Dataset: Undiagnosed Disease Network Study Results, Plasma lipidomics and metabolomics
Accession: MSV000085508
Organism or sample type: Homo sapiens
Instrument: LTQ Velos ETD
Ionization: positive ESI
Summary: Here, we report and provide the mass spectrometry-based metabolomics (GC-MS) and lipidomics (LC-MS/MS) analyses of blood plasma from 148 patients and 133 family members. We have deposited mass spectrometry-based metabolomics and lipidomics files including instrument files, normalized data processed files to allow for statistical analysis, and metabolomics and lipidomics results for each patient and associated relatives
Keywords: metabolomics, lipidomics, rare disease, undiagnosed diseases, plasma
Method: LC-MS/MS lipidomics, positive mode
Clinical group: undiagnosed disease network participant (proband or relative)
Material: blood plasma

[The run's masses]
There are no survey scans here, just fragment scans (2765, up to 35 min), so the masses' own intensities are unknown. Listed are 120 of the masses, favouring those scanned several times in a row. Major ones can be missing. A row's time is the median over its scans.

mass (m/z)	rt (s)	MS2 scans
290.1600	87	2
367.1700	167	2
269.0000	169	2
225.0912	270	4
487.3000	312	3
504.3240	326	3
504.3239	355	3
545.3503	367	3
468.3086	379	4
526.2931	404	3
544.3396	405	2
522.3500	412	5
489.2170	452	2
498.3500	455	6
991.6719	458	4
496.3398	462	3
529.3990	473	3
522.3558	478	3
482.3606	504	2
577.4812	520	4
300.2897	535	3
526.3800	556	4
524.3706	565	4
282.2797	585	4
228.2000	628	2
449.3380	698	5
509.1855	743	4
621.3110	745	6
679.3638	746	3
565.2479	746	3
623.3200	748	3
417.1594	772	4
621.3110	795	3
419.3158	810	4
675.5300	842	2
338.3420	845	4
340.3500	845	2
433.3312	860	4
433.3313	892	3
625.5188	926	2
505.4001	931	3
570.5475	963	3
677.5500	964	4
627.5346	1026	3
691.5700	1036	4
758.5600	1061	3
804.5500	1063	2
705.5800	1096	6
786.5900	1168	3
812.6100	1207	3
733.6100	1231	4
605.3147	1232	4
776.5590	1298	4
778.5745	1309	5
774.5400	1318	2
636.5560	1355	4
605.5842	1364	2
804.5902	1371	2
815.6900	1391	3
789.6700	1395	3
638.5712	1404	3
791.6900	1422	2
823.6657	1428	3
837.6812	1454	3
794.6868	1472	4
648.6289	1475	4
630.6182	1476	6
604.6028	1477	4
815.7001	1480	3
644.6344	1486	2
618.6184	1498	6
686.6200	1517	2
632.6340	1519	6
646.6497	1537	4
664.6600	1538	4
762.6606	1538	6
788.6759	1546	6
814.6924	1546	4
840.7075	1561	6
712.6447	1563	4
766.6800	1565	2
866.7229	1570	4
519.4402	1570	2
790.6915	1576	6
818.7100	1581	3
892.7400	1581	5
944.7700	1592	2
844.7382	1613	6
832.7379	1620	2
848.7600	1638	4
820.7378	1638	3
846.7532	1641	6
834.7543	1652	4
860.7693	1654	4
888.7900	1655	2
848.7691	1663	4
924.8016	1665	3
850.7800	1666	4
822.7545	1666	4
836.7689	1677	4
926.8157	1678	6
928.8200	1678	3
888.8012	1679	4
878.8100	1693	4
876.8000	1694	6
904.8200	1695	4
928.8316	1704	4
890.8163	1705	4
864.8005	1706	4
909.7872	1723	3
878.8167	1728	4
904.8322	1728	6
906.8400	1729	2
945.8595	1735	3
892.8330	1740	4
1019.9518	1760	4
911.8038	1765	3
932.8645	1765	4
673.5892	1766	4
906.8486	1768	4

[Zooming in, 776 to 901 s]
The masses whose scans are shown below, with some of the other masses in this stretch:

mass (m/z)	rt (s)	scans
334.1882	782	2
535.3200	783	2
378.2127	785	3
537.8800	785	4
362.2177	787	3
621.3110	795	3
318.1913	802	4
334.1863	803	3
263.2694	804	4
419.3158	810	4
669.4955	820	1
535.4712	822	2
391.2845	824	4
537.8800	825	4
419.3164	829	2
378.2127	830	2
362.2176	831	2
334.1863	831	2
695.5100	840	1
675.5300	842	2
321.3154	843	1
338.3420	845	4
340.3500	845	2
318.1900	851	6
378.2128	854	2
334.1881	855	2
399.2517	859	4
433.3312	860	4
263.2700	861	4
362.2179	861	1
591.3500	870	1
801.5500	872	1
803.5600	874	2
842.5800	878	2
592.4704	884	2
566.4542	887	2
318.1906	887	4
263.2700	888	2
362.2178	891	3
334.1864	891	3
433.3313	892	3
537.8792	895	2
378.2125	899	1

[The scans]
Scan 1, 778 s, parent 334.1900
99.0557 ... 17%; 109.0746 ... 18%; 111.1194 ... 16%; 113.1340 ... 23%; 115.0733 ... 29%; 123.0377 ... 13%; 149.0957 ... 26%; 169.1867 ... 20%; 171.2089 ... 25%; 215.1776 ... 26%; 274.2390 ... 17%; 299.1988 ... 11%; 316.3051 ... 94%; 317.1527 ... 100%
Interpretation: By mass alone: 99.0557 C4H7N2O+.

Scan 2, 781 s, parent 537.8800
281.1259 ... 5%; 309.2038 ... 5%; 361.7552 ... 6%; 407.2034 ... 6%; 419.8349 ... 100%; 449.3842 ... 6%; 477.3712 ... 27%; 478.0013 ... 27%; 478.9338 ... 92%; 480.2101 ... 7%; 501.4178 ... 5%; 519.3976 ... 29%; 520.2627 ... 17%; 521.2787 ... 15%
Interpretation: Likely inorganic or metal-containing ion. A better scan would help confirm this.

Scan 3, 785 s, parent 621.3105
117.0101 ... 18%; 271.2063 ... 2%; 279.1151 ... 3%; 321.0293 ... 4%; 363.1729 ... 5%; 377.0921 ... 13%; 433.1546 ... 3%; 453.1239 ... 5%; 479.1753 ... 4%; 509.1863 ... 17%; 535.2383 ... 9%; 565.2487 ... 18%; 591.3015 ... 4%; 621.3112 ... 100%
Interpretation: Likely formula C33H50O7P2 ([M+H]+, ion C33H51O7P2+). A better scan would help confirm this.
Structure candidates for C33H50O7P2 [M+H]+, most likely first:
  CC(C)(C)c1ccc(OP2OCC3(CO2)COP(=O)(Oc2ccc(C(C)(C)C)cc2C(C)(C)C)OC3)c(C(C)(C)C)c1, p=29%
  CC(C)(C)c1ccc(OP2(=O)OCC3(CO2)COP(=O)(c2ccc(C(C)(C)C)cc2C(C)(C)C)OC3)c(C(C)(C)C)c1 (in silico), p=3%
  something else, p=68%
Peak assignments:
  271.2063: C19H27O+
  279.1151: C15H20O3P+
  321.0293: C11H15O7P2+
  363.1729: C20H28O4P+
  377.0921: C15H23O7P2+
  433.1546: C19H31O7P2+
  453.1239: C21H27O7P2+
  479.1753: C24H33O6P2+
  509.1863: C25H35O7P2+
  535.2383: C28H41O6P2+ (C5H10O lost)
  565.2487: C29H43O7P2+ (C4H8 lost)
  591.3015: C32H49O6P2+ (CH2O lost)
  621.3112: precursor

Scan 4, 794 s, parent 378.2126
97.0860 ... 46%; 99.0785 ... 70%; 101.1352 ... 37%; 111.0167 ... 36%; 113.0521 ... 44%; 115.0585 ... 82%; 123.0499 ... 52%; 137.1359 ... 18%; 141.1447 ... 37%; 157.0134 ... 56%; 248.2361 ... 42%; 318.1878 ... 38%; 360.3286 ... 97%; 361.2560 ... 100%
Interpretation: Tentative composition C17H32NO8+. A better scan would help confirm this.

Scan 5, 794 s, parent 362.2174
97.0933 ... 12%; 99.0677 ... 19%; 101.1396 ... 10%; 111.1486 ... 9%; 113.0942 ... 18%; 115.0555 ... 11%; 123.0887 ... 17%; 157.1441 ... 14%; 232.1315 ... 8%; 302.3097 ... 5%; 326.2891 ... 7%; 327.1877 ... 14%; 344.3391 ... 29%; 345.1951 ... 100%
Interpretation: The ion is C17H32NO7+. A better scan would help confirm this.

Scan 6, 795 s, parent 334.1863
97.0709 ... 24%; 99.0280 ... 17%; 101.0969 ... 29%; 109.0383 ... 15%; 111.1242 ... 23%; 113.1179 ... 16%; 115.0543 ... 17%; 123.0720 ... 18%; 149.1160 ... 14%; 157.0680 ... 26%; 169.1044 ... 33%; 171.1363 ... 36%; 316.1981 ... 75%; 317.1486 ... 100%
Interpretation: Tentative composition C15H28NO7+. A better scan would help confirm this.

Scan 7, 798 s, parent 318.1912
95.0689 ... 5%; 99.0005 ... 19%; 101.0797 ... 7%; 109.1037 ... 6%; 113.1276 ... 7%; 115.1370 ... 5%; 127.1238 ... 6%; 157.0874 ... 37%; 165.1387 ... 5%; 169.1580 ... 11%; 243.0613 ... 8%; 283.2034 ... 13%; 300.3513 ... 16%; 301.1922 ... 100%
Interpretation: The ion is C15H28NO6+. A better scan would help confirm this. Much of the strong signal is not assigned to this ion.

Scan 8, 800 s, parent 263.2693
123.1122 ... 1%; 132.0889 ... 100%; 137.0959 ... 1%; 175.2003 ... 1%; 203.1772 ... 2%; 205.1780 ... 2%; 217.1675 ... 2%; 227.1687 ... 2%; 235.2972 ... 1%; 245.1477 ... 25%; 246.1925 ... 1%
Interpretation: Tentative composition C14H35N2O2+. A better scan would help confirm this.

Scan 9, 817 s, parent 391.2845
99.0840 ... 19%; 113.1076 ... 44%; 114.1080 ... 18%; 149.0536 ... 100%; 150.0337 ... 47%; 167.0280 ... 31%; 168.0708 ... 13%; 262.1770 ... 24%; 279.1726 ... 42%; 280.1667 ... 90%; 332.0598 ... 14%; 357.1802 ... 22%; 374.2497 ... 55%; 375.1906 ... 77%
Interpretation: Tentative composition C24H39O4+. A better scan would help confirm this. Much of the strong signal is not assigned to this ion.

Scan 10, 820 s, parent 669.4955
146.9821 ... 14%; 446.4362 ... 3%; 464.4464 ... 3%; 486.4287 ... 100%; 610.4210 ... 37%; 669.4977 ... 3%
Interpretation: A weak lead: SM 30:1;O2, C35H71N2O6P, [M+Na]+.
Peak assignments:
  146.9821: C2H5NaO4P+
  486.4287: C30H57NNaO2+
  610.4210: C32H62NNaO6P+ (C3H9N lost)
  669.4977: precursor

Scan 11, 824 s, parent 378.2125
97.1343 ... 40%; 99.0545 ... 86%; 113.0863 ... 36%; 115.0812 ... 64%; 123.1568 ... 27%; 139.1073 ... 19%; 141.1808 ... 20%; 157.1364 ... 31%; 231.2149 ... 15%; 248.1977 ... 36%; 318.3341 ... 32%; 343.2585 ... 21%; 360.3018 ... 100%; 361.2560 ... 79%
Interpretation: Tentative composition C17H32NO8+. A better scan would help confirm this.

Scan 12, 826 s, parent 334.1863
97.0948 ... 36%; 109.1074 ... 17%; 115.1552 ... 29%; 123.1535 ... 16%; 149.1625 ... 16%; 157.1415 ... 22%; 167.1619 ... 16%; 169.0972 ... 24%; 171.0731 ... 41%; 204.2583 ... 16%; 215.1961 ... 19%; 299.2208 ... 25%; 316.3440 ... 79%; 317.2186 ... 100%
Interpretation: By mass alone: 169.0972 C8H13N2O2+.

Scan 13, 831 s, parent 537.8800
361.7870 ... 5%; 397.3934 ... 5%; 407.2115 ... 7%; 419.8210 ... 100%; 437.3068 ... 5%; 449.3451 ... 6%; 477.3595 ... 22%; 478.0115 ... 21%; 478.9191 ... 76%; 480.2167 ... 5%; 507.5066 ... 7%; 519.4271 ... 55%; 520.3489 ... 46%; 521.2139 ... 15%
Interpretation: Likely inorganic or metal-containing ion. A better scan would help confirm this.

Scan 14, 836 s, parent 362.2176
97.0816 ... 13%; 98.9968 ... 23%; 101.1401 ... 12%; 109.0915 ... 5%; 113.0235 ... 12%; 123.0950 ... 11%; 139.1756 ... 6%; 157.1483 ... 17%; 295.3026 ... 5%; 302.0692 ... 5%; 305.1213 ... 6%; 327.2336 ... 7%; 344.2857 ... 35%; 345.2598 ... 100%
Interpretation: The ion is C17H32NO7+. A better scan would help confirm this.

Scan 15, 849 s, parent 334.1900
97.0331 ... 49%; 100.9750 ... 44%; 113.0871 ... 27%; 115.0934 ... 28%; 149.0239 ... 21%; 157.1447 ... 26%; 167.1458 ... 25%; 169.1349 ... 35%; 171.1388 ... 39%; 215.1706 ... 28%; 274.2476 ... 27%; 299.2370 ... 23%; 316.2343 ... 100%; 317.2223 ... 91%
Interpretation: By mass alone: 171.1388 C10H19O2+, 157.1447 C7H17N4+.

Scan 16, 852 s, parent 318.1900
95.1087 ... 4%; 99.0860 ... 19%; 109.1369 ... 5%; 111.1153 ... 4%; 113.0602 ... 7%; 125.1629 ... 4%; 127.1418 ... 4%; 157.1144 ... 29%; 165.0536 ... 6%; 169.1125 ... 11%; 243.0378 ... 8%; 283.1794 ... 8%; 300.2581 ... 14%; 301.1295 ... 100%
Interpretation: The ion is C15H28NO6+. A better scan would help confirm this. Much of the strong signal is not assigned to this ion.

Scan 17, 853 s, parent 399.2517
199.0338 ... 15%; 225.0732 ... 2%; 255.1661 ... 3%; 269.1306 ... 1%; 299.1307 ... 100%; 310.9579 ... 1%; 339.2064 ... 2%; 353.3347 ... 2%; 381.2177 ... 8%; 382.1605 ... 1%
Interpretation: The ion is C18H40O7P+. A better scan would help confirm this. Much of the strong signal is not assigned to this ion.

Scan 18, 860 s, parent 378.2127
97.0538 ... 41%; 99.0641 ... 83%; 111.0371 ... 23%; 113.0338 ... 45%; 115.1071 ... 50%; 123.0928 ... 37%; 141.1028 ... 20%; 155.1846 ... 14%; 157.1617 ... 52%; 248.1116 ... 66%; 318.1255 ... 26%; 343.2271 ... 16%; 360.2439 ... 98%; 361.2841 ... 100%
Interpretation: By mass alone: 141.1028 C7H13N2O+.

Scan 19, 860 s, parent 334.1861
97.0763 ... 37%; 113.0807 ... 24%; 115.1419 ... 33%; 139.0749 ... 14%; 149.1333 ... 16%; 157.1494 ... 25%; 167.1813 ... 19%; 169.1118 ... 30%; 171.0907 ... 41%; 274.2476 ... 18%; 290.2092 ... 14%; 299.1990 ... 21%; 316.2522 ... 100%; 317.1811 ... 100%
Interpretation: By mass alone: 97.0763 C5H9N2+.

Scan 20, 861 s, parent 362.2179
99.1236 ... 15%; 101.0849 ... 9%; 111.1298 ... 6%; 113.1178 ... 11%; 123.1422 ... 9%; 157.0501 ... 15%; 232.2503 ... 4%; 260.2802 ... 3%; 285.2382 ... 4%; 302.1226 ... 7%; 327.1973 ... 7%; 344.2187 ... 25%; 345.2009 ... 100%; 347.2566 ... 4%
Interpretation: The ion is C17H32NO7+. A better scan would help confirm this.

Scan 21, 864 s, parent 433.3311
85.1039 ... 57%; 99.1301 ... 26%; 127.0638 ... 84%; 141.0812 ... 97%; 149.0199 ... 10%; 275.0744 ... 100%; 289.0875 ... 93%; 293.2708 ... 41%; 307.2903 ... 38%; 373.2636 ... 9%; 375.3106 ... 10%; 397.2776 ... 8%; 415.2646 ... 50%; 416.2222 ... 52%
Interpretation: Tentative composition C27H45O4+. A better scan would help confirm this. Much of the strong signal is not assigned to this ion.

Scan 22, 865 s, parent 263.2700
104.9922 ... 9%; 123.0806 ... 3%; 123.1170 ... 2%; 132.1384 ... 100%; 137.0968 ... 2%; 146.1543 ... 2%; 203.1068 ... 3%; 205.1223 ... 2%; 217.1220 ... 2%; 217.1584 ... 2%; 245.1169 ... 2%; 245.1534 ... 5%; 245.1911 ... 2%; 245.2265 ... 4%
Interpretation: Tentative composition C14H35N2O2+.
Peak assignments:
  132.1384: C7H18NO+

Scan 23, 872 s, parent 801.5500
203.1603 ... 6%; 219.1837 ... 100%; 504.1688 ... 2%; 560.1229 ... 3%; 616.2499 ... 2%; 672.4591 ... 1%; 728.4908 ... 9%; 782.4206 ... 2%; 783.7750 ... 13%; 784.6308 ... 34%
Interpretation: Tentatively Irganox 3114, CC(C)(C)c1cc(Cn2c(=O)n(Cc3cc(C(C)(C)C)c(O)c(C(C)(C)C)c3)c(=O)n(Cc3cc(C(C)(C)C)c(O)c(C(C)(C)C)c3)c2=O)cc(C(C)(C)C)c1O or a related isomer (C48H69N3O6, [M+NH4]+). A better scan would help confirm this.
Structure candidates for C48H69N3O6 [M+NH4]+, most likely first:
  Irganox 3114, CC(C)(C)c1cc(Cn2c(=O)n(Cc3cc(C(C)(C)C)c(O)c(C(C)(C)C)c3)c(=O)n(Cc3cc(C(C)(C)C)c(O)c(C(C)(C)C)c3)c2=O)cc(C(C)(C)C)c1O, p=28%
  something else, p=72%
Peak assignments:
  728.4908: C46H66NO6+ (C2H7N3 lost)

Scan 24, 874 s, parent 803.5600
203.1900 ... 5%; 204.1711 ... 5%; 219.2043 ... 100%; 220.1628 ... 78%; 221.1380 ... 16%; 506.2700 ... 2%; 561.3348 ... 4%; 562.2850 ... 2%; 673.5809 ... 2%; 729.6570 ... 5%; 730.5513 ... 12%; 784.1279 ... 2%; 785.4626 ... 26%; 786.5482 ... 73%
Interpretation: Tentative composition C48H73N4O6+. The selected precursor is its M+2 isotope peak.

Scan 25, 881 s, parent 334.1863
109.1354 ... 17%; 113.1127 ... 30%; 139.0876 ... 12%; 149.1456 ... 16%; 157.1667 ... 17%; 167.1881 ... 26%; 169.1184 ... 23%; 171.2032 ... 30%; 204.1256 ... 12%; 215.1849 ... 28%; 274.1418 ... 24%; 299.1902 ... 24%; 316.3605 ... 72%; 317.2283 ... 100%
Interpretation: Unassigned.

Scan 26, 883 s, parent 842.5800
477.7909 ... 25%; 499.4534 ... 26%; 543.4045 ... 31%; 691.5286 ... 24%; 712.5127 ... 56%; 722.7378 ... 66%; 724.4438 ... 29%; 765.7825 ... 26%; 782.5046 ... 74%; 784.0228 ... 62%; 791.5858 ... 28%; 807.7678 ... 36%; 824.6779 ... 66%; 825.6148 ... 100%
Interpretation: Tentative composition C50H76N5O6+. This ion alone may not settle the call.

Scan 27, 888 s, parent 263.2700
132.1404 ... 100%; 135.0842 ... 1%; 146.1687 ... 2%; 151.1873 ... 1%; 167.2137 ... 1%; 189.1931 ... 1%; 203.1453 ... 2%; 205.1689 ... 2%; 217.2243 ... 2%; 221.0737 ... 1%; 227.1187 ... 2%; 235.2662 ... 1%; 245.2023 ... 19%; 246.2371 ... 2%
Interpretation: Tentative composition C14H35N2O2+. A better scan would help confirm this. Much of the strong signal is not assigned to this ion.

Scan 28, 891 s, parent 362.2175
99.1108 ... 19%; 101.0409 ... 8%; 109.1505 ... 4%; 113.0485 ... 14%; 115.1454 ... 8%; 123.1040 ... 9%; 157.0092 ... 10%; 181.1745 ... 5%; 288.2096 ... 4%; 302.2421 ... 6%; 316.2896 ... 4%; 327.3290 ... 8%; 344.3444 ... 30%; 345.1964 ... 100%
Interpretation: The ion is C17H32NO7+. A better scan would help confirm this.

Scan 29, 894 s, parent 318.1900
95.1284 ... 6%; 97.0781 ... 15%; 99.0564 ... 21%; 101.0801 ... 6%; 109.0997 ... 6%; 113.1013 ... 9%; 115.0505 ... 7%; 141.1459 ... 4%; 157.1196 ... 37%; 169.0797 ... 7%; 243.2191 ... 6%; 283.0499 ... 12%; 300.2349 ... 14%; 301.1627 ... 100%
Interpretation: The ion is C15H28NO6+. A better scan would help confirm this.

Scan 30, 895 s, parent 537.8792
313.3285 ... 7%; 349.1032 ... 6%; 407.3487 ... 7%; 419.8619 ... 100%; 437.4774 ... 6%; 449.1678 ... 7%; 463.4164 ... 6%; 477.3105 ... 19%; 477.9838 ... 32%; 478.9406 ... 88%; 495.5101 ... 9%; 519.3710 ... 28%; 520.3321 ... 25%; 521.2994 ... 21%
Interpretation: Likely inorganic or metal-containing ion. A better scan would help confirm this.

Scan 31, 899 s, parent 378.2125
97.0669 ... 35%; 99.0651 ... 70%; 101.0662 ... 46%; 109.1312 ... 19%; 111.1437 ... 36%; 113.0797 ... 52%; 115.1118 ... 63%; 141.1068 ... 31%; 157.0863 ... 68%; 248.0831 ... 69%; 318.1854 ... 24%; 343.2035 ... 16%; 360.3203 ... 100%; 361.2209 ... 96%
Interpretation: By mass alone: 157.0863 C8H13O3+, 115.1118 C7H15O+.

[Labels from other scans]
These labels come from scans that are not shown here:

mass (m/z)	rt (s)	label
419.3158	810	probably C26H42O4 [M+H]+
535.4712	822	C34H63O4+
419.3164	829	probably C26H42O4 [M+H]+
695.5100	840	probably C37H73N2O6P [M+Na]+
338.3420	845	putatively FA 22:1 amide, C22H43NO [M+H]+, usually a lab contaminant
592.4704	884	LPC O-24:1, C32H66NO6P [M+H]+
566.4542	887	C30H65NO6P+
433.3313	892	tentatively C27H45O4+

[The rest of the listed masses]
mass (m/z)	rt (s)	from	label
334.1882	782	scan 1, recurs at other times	unlabelled (perhaps background, or a peak's tail)
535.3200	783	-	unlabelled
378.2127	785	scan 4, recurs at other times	tentatively C17H32NO8+ (perhaps background, or a peak's tail)
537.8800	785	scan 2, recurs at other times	probably an inorganic or metal-containing ion (perhaps background, or a peak's tail)
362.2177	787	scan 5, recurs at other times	probably C17H32NO7+ (perhaps background, or a peak's tail)
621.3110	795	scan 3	probably C33H50O7P2 [M+H]+
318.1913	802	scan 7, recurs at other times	probably C15H28NO6+ (the spectrum may be mixed) (perhaps background, or a peak's tail)
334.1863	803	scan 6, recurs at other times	tentatively C15H28NO7+ (perhaps background, or a peak's tail)
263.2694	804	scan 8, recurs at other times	tentatively C14H35N2O2+ (perhaps background, or a peak's tail)
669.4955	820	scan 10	tentatively SM 30:1;O2, C35H71N2O6P [M+Na]+
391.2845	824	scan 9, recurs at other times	tentatively C24H39O4+ (the spectrum may be mixed) (perhaps background, or a peak's tail)
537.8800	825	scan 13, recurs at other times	probably an inorganic or metal-containing ion (perhaps background, or a peak's tail)
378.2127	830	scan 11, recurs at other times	tentatively C17H32NO8+ (perhaps background, or a peak's tail)
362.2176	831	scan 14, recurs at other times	probably C17H32NO7+ (perhaps background, or a peak's tail)
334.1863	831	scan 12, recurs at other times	unlabelled (perhaps background, or a peak's tail)
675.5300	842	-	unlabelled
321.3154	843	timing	probably [M+H-NH3]+ of the molecule that gives 338.3420 (putatively FA 22:1 amide), usually a lab contaminant
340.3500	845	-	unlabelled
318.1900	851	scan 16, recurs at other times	probably C15H28NO6+ (the spectrum may be mixed) (perhaps background, or a peak's tail)
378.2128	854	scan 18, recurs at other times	unlabelled (perhaps background, or a peak's tail)
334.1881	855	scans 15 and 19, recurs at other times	unlabelled (perhaps background, or a peak's tail)
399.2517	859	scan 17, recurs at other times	probably C18H40O7P+ (the spectrum may be mixed) (perhaps background, or a peak's tail)
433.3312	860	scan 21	tentatively C27H45O4+ (the spectrum may be mixed)
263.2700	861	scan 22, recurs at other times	tentatively C14H35N2O2+ (perhaps background, or a peak's tail)
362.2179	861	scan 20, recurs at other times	probably C17H32NO7+ (perhaps background, or a peak's tail)
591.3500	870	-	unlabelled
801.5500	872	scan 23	tentatively Irganox 3114 or an isomer, C48H69N3O6 [M+NH4]+, usually a lab contaminant
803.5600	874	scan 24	perhaps an isotope peak of C48H73N4O6+
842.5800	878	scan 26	tentatively C50H76N5O6+
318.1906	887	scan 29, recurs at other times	probably C15H28NO6+ (perhaps background, or a peak's tail)
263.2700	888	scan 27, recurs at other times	tentatively C14H35N2O2+ (the spectrum may be mixed) (perhaps background, or a peak's tail)
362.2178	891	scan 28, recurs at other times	probably C17H32NO7+ (perhaps background, or a peak's tail)
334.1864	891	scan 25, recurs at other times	unlabelled (perhaps background, or a peak's tail)
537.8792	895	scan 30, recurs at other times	probably an inorganic or metal-containing ion (perhaps background, or a peak's tail)
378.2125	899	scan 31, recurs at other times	unlabelled (perhaps background, or a peak's tail)

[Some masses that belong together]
- At 845 s, 2 masses probably come from one molecule, putatively FA 22:1 amide (C22H43NO), usually a lab contaminant: 338.3420 [M+H]+ and 321.3154 [M+H-NH3]+.